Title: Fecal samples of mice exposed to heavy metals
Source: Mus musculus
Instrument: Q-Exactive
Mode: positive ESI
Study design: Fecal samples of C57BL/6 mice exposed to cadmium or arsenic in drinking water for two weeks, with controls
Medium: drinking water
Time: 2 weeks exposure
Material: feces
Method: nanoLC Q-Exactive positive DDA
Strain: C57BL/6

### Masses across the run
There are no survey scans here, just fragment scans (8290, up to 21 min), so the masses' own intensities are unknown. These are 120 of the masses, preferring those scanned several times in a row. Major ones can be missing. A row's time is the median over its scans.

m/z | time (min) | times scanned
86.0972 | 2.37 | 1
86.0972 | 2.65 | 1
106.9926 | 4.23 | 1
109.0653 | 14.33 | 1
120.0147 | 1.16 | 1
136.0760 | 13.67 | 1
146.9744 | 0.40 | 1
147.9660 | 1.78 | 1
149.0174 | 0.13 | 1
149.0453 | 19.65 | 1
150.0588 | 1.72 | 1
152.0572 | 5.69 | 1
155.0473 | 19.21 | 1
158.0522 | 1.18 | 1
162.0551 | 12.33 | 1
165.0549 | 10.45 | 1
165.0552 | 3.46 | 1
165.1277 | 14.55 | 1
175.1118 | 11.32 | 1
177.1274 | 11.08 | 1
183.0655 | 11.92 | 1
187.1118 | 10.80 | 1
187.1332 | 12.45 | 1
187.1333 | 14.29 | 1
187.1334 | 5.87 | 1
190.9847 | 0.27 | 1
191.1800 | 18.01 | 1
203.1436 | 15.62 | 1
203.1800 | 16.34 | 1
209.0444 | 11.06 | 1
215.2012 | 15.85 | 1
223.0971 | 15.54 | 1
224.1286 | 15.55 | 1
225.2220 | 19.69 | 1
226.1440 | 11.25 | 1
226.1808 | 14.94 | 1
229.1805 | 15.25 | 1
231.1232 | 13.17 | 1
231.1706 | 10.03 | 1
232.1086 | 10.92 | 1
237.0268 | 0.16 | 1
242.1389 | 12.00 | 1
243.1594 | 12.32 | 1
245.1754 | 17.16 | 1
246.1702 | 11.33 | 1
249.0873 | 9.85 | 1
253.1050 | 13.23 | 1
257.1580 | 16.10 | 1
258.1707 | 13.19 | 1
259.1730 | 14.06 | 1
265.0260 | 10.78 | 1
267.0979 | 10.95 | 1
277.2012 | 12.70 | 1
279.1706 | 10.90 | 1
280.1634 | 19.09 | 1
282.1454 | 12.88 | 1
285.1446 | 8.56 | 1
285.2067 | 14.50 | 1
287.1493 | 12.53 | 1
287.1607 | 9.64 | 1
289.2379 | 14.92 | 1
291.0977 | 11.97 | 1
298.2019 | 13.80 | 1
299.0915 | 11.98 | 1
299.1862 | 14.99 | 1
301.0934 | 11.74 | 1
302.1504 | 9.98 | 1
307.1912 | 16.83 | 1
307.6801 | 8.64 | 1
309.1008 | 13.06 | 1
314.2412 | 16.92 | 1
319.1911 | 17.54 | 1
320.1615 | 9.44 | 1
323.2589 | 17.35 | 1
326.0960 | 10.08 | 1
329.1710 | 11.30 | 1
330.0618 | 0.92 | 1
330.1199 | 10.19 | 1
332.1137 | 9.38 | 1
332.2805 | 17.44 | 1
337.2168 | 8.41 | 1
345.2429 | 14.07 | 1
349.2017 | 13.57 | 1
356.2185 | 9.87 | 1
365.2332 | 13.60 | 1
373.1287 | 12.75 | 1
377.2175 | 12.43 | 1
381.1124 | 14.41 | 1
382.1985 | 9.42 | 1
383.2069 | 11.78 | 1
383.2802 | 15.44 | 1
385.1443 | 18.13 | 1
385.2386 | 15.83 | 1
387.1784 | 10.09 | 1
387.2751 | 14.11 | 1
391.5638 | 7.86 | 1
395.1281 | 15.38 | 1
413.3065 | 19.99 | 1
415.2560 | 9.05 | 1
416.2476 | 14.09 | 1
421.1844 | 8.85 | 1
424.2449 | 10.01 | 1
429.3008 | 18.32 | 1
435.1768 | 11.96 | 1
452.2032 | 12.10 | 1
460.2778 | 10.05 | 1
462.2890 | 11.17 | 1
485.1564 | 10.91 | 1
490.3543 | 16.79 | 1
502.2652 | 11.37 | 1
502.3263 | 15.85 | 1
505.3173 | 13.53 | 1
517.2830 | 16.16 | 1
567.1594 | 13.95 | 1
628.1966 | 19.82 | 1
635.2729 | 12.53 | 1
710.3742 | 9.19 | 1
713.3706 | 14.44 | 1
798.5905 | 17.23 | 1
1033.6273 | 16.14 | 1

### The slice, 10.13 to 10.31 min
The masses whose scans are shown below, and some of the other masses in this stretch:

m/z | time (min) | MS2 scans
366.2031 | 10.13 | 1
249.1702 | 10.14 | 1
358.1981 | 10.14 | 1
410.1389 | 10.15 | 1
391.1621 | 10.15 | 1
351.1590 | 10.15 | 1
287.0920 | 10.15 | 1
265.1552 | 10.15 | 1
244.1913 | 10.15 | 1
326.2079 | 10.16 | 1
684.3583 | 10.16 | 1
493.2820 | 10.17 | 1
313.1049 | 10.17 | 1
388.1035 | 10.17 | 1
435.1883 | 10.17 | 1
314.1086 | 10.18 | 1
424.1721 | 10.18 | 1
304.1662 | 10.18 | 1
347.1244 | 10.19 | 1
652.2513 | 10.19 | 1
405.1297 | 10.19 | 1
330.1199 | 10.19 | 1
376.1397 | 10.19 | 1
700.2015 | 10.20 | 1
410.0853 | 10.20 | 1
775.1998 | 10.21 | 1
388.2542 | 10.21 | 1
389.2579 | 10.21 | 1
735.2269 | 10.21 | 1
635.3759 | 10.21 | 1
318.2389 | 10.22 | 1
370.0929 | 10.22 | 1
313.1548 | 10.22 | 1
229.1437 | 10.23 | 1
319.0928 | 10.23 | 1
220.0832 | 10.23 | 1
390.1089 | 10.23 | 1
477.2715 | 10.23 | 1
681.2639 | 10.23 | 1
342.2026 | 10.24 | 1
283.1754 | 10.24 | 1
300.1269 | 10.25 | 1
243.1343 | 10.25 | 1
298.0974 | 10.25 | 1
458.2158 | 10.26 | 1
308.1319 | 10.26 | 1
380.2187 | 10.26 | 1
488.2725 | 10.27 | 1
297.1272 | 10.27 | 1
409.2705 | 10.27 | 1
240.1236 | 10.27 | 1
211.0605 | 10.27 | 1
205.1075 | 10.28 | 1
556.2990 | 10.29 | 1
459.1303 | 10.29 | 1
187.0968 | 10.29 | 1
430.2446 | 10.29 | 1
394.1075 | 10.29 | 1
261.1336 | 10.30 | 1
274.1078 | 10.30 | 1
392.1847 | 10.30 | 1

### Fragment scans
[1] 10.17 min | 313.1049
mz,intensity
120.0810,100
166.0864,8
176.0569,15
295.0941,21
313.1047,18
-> Fragment formulas: 295.0941 C14H11N6O2+, 176.0569 C7H6N5O+, 120.0810 C8H10N+. Likely Pteroic acid, Nc1nc(O)c2nc(CNc3ccc(C(=O)O)cc3)cnc2n1 (C14H12N6O3, [M+H]+). Likely class: Pteridines and derivatives.
Candidates for C14H12N6O3 [M+H]+, with the chance of each: Pteroic acid, Nc1nc(O)c2nc(CNc3ccc(C(=O)O)cc3)cnc2n1 (0.88); other (0.12)

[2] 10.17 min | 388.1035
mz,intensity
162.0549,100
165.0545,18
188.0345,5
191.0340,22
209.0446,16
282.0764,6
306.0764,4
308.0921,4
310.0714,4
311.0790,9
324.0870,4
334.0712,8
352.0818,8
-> Likely formula C19H17NO8 ([M+H]+, ion C19H18NO8+). This scan alone may not settle the call.

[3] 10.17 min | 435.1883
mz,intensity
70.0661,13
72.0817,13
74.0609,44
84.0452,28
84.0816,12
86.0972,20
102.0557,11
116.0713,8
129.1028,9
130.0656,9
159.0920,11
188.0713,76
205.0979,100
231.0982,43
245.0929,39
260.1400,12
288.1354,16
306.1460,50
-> Fragment formulas: 306.1460 C15H20N3O4+, 205.0979 C11H13N2O2+, 188.0713 C11H10NO2+. Likely formula C20H26N4O7 ([M+H]+, ion C20H27N4O7+).
Candidates for C20H26N4O7 [M+H]+, with the chance of each: CC(O)C(NC(=O)C(N)CCC(=O)O)C(=O)NC(Cc1c[nH]c2ccccc12)C(=O)O (0.07); CC(O)C(NC(=O)CCC(N)C(=O)O)C(=O)NC(Cc1c[nH]c2ccccc12)C(=O)O (in silico) (0.05); CC(O)C(N)C(=O)NC(CCC(=O)O)C(=O)NC(Cc1c[nH]c2ccccc12)C(=O)O (0.04); other (0.84)

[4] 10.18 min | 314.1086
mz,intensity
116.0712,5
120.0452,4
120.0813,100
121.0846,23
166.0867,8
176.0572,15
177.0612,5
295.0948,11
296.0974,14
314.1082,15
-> Likely Pteroic acid, Nc1nc(O)c2nc(CNc3ccc(C(=O)O)cc3)cnc2n1 (C14H12N6O3, [M+H]+). Likely class: Pteridines and derivatives. The selected precursor is its M+1 isotope peak.

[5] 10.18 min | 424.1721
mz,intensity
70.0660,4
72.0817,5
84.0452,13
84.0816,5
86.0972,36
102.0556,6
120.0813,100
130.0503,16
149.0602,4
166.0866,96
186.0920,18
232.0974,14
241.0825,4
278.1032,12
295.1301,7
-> Fragment formulas: 232.0974 C13H14NO3+, 186.0920 C12H12NO+, 166.0866 C9H12NO2+, 130.0503 C5H8NO3+, 120.0813 C8H10N+, 86.0972 C5H12N+. Likely formula C19H25N3O8 ([M+H]+, ion C19H26N3O8+). Likely class: Carboxylic acids and derivatives.
Candidates for C19H25N3O8 [M+H]+, with the chance of each: NC(CCC(=O)NC(CCC(=O)NC(Cc1ccccc1)C(=O)O)C(=O)O)C(=O)O (in silico) (0.17); NC(CCC(=O)NC(CCC(=O)O)C(=O)NC(Cc1ccccc1)C(=O)O)C(=O)O (in silico) (0.03); other (0.80)

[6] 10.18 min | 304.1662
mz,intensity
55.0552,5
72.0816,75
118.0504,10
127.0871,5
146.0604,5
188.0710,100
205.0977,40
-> Diagnostic: 72.0816 valine immonium. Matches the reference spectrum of Val-trp. Formula C16H21N3O3, ion [M+H]+, structure CC(C)C(N)C(=O)NC(Cc1c[nH]c2ccccc12)C(=O)O. (Organic acids and derivatives > Carboxylic acids and derivatives)

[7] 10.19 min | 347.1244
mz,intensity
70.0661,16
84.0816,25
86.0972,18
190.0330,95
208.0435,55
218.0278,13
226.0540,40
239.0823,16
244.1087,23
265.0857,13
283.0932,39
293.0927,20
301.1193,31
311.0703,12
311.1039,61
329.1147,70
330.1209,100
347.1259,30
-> Best ion formula, uncertain: C17H19N2O6+. The call may need more than this one scan.
Candidates for C17H18N2O6 [M+H]+, with the chance of each: O=C(O)c1cc2c([nH]c3ccccc32)c(C(O)CC(O)C(O)CO)n1 (in silico) (0.10); other (0.90)

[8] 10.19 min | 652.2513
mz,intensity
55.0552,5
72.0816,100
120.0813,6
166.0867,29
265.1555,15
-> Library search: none. Formula: undetermined. By mass alone: 120.0813 C8H10N+, 72.0816 C4H10N+.

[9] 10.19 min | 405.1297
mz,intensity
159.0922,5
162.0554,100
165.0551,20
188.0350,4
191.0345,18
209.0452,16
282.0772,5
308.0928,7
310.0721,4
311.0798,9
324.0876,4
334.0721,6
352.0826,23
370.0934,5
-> Appears at about the same time as scan 2, and together they fit one molecule, C19H17NO8, as [M+H]+ there and [M+NH4]+ here. Going by this scan only: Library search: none. Candidate ion formulas, none certain: C19H21N2O8+ 0.69. Top candidate: [M+H]+ of C19H20N2O8. If C19H21N2O8+: assigned ions: 352.0826 C19H14NO6+, 308.0928 C18H14NO4+, 209.0452 C10H9O5+, 191.0345 C10H7O4+, 165.0551 C9H9O3+, 162.0554 C9H8NO2+.

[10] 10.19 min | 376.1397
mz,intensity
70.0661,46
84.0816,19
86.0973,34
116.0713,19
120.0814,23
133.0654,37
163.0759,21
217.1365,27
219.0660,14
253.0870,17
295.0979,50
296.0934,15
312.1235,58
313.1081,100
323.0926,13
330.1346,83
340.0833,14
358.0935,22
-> Fragments: 330.1346 C18H20NO5+, 313.1081 C18H17O5+, 312.1235 C18H18NO4+. Likely formula C19H21NO7 ([M+H]+, ion C19H22NO7+).

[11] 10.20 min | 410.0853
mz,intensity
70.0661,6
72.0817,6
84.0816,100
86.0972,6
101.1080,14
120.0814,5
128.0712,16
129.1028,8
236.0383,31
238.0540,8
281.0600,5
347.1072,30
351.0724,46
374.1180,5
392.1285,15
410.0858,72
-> Comes out with scan 2, and together they fit one molecule, C19H17NO8, as [M+H]+ there and [M+Na]+ here. Going by this scan only: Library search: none. Candidate ion formulas, none certain: C17H20N3O5S2+ 0.55. Top candidate: [M+H]+ of C17H19N3O5S2. If C17H20N3O5S2+: fragment formulas: 347.1072 C17H19N2O4S+, 236.0383 C11H10NO3S+, 129.1028 C6H13N2O+, 128.0712 C6H10NO2+, 101.1080 C5H13N2+, 84.0816 C5H10N+.

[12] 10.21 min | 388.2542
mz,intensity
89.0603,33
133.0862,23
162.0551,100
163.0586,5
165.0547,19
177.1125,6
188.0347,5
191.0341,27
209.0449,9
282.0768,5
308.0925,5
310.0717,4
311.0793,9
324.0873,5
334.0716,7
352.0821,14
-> Peaks explained: 162.0551 C9H8NO2+, 133.0862 C6H13O3+, 89.0603 C4H9O2+. The ion is C16H38NO9+. Likely class: Organooxygen compounds.

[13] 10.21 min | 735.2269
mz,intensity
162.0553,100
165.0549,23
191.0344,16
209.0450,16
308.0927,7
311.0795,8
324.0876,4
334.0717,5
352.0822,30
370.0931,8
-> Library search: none. Candidate ion formulas, none certain: C33H39N2O17+ 0.39.

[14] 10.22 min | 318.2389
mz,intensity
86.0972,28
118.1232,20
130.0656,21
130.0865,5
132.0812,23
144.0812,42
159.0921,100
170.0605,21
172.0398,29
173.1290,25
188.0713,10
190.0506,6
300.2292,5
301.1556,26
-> Likely formula C15H31N3O4 ([M+H]+, ion C15H32N3O4+). This scan alone may not settle the call.

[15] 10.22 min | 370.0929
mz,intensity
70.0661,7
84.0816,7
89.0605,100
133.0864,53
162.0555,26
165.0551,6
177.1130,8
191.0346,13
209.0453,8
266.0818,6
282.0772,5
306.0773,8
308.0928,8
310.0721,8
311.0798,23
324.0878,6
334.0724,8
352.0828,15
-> Fragments: 352.0828 C19H14NO6+, 191.0346 C10H7O4+, 162.0555 C9H8NO2+. Best ion formula, uncertain: C19H16NO7+.

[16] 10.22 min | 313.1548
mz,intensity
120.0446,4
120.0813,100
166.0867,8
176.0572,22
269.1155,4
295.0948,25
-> Assigned ions: 166.0867 C9H12NO2+, 120.0813 C8H10N+, 120.0446 C7H6NO+. [M+H]+ of C18H20N2O3; a weak lead is Phe-Phe, NC(Cc1ccccc1)C(=O)NC(Cc1ccccc1)C(=O)O or something close to it. Likely class: Carboxylic acids and derivatives.
Candidates for C18H20N2O3 [M+H]+, with the chance of each: Phe-Phe, NC(Cc1ccccc1)C(=O)NC(Cc1ccccc1)C(=O)O (0.27); other (0.73)

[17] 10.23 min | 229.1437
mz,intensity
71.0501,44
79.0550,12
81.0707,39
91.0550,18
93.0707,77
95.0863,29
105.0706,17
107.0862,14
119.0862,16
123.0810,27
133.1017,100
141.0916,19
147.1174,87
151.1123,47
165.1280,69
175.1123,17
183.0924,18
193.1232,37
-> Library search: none. Formula: undetermined. Losses from the precursor: 2 H2O to 193.1232, 3 H2O to 175.1123, CH2O2 + H2O to 165.1280. By mass alone: 107.0862 C8H11+, 95.0863 C7H11+, 93.0707 C7H9+, 81.0707 C6H9+, 71.0501 C4H7O+.

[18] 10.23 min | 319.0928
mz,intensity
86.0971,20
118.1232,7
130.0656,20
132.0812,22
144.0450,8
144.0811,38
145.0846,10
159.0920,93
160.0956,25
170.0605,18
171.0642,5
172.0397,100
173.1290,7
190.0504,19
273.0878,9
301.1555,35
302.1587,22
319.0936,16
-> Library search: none. Formula: undetermined. Losses from the precursor: C5H7NO3 to 190.0504. By mass alone: 159.0920 C10H11N2+, 144.0811 C10H10N+, 132.0812 C9H10N+, 130.0656 C9H8N+, 86.0971 C5H12N+. Commonly read as 159.0920 (tryptophan immonium), 130.0656 (indole methylene), 86.0971 (leucine or isoleucine immonium), though other structures fit.

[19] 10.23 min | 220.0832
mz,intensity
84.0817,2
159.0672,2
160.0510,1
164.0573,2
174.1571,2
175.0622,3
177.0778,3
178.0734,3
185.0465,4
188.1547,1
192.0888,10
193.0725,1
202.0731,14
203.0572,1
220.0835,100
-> Fragments: 202.0731 C9H8N5O+, 192.0888 C8H10N5O+, 185.0465 C9H5N4O+. Level 2: C9H9N5O2 | [M+H]+ | c1nc2[nH]c(N)nc(=O)c2nc1C(=O)CC

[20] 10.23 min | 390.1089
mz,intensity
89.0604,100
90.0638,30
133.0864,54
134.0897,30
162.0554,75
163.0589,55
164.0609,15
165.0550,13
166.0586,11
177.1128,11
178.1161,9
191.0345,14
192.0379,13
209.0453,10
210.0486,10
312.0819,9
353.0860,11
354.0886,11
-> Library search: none. Formula: undetermined. Losses from the precursor: 2 H2O to 354.0886. By mass alone: 89.0604 C4H9O2+. Commonly read as 89.0604 (polyethylene glycol unit), though other structures fit.

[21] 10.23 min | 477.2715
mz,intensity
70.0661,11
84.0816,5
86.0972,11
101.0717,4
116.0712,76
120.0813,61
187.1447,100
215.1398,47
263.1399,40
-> Fragments: 187.1447 C9H19N2O2+, 116.0712 C5H10NO2+. Likely formula C24H36N4O6 ([M+H]+, ion C24H37N4O6+). Likely class: Polypeptides.
Candidates for C24H36N4O6 [M+H]+, with the chance of each: CCC(C)C(NC(=O)C(N)C(C)O)C(=O)NC(Cc1ccccc1)C(=O)N1CCCC1C(=O)O (in silico) (0.19); CC(C)CC(NC(=O)C(N)C(C)O)C(=O)NC(Cc1ccccc1)C(=O)N1CCCC1C(=O)O (in silico) (0.03); other (0.78)

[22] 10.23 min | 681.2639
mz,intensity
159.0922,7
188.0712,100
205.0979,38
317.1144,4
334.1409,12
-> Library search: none. Candidate ion formulas, none certain: C30H41N4O14+ 0.09. By mass alone: 159.0922 C10H11N2+.

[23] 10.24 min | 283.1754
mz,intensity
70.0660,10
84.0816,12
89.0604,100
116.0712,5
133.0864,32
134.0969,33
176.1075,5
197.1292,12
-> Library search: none. Formula: undetermined. By mass alone: 134.0969 C9H12N+, 116.0712 C5H10NO2+, 89.0604 C4H9O2+, 84.0816 C5H10N+, 70.0660 C4H8N+. Commonly read as 89.0604 (polyethylene glycol unit), though other structures fit.

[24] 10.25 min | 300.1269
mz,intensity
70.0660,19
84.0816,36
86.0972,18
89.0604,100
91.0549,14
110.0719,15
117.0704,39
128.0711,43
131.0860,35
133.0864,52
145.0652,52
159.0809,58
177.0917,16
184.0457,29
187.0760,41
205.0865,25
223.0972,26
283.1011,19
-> Peaks explained: 187.0760 C12H11O2+, 159.0809 C11H11O+, 145.0652 C10H9O+, 128.0711 C6H10NO2+. The ion is best explained as C14H22NO4S+.

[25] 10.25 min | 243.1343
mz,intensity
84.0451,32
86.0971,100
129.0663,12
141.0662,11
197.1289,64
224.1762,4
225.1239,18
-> Peaks explained: 225.1239 C11H17N2O3+, 197.1289 C10H17N2O2+, 86.0971 C5H12N+, 84.0451 C4H6NO+. Likely formula C11H18N2O4 ([M+H]+, ion C11H19N2O4+). Likely class: Carboxylic acids and derivatives.
Candidates for C11H18N2O4 [M+H]+, with the chance of each: 3-(5-butan-2-yl-3,6-dioxopiperazin-2-yl)propanoic acid, CCC(C)C1NC(=O)C(CCC(=O)O)NC1=O (0.07); PyroglutamylIsoleucine, CCC(C)C(NC(=O)C1CCC(=O)N1)C(=O)O (0.06); Pyroglutamylleucine, CC(C)CC(NC(=O)C1CCC(=O)N1)C(=O)O (0.05); other (0.82)

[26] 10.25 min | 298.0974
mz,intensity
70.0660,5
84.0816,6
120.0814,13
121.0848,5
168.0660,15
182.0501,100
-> Fragment formulas: 182.0501 C6H8N5S+, 168.0660 C8H10NO3+, 120.0814 C8H10N+, 84.0816 C5H10N+. Likely formula C11H15N5O3S ([M+H]+, ion C11H16N5O3S+). Likely class: Purine nucleosides.

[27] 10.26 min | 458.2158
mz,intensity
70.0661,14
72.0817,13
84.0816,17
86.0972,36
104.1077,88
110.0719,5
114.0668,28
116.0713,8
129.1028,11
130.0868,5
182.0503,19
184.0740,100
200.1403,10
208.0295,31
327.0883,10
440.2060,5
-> Assigned ions: 184.0740 C5H15NO4P+, 104.1077 C5H14NO+. A weak lead: LPC 10:1;O3, C18H36NO10P, [M+H]+.

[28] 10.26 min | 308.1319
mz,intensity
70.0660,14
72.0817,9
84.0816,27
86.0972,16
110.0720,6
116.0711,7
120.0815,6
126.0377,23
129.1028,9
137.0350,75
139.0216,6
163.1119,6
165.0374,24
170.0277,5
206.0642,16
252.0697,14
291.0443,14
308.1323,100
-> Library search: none. Formula: undetermined. Losses from the precursor: C4H8 to 252.0697. By mass alone: 116.0711 C5H10NO2+, 86.0972 C5H12N+, 84.0816 C5H10N+, 72.0817 C4H10N+, 70.0660 C4H8N+. Commonly read as 86.0972 (leucine or isoleucine immonium), 84.0816 (lysine or pipecolate immonium), 70.0660 (proline immonium), though other structures fit.

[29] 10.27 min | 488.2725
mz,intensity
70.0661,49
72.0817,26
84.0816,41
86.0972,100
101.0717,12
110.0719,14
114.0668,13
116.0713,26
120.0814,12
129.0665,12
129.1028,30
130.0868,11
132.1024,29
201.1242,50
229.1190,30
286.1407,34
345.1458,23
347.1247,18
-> Likely formula C21H37N5O8 ([M+H]+, ion C21H38N5O8+). This scan alone may not settle the call.

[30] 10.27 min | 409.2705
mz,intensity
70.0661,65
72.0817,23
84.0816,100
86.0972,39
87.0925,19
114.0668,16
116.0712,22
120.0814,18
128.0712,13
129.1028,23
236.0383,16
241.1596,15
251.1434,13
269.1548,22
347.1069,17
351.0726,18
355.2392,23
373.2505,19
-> Likely formula C22H36N2O5 ([M+H]+, ion C22H37N2O5+). This scan alone may not settle the call.

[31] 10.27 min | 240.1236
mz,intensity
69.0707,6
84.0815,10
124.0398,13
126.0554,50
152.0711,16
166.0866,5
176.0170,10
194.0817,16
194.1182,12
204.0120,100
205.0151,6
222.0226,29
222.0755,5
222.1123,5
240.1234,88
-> Best ion formula, uncertain: C12H18NO4+.

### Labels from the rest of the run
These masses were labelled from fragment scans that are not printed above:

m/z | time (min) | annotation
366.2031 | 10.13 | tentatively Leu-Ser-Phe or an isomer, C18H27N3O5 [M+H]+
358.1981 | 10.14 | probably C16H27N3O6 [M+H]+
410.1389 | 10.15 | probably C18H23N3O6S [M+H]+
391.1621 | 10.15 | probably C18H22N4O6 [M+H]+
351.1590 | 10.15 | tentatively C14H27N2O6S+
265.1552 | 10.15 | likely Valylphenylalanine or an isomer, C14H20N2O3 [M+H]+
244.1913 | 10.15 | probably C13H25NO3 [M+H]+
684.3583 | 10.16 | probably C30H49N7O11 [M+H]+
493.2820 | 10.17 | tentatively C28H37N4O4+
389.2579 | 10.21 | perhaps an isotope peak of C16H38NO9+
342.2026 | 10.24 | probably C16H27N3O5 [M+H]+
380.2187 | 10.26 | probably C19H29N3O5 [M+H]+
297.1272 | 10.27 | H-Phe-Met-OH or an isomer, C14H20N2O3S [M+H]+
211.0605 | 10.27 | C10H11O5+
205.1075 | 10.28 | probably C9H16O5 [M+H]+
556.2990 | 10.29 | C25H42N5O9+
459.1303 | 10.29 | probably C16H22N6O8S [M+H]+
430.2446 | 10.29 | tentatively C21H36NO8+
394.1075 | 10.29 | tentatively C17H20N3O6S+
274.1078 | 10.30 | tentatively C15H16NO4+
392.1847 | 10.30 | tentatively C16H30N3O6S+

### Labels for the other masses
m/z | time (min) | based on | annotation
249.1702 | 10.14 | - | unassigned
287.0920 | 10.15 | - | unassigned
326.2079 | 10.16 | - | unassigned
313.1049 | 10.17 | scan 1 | likely Pteroic acid, C14H12N6O3 [M+H]+
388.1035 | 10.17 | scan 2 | probably C19H17NO8 [M+H]+
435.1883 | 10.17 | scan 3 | probably C20H26N4O7 [M+H]+
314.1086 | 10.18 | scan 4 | perhaps an isotope peak of C14H13N6O3+
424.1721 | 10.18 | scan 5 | probably C19H25N3O8 [M+H]+
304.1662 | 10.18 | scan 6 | putatively Val-trp, C16H21N3O3 [M+H]+
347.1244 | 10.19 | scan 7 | tentatively C17H19N2O6+
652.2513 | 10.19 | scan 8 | unassigned
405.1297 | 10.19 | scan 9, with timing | probably [M+NH4]+ of the molecule that gives 388.1035 (C19H17NO8)
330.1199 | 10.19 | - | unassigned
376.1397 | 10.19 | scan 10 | probably C19H21NO7 [M+H]+
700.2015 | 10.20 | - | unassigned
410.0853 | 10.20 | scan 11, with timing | probably [M+Na]+ of the molecule that gives 388.1035 (C19H17NO8)
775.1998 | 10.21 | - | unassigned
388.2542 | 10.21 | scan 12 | C16H38NO9+
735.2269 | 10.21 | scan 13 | unassigned
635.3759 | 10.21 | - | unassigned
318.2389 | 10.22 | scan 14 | probably C15H31N3O4 [M+H]+
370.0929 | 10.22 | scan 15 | tentatively C19H16NO7+
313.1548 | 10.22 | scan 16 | tentatively Phe-Phe or an isomer, C18H20N2O3 [M+H]+
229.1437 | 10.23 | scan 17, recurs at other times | unassigned (perhaps background, or a peak's tail)
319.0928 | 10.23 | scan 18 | unassigned
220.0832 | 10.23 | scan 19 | putatively CCC(=O)c1cnc2[nH]c(N)nc(=O)c2n1, C9H9N5O2 [M+H]+
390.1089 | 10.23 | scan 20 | unassigned
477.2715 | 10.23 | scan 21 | probably C24H36N4O6 [M+H]+
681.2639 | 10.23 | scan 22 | unassigned
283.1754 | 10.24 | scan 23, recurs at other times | unassigned (perhaps background, or a peak's tail)
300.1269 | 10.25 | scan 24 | C14H22NO4S+
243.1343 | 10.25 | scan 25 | probably C11H18N2O4 [M+H]+
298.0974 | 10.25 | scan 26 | probably C11H15N5O3S [M+H]+
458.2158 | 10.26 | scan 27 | tentatively LPC 10:1;O3, C18H36NO10P [M+H]+
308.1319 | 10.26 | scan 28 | unassigned
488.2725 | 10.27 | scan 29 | probably C21H37N5O8 [M+H]+
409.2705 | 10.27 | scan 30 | probably C22H36N2O5 [M+H]+
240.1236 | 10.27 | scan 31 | tentatively C12H18NO4+
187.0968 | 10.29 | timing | probably [M+H-H2O]+ of the molecule that gives 205.1075 (C9H16O5)
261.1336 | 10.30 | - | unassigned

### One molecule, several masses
- At 10.17 min, 3 masses probably come from one molecule, C19H17NO8: 388.1035 [M+H]+, 410.0853 [M+Na]+ and 405.1297 [M+NH4]+.
- At 10.28 min, 2 masses probably come from one molecule, C9H16O5: 205.1075 [M+H]+ and 187.0968 [M+H-H2O]+.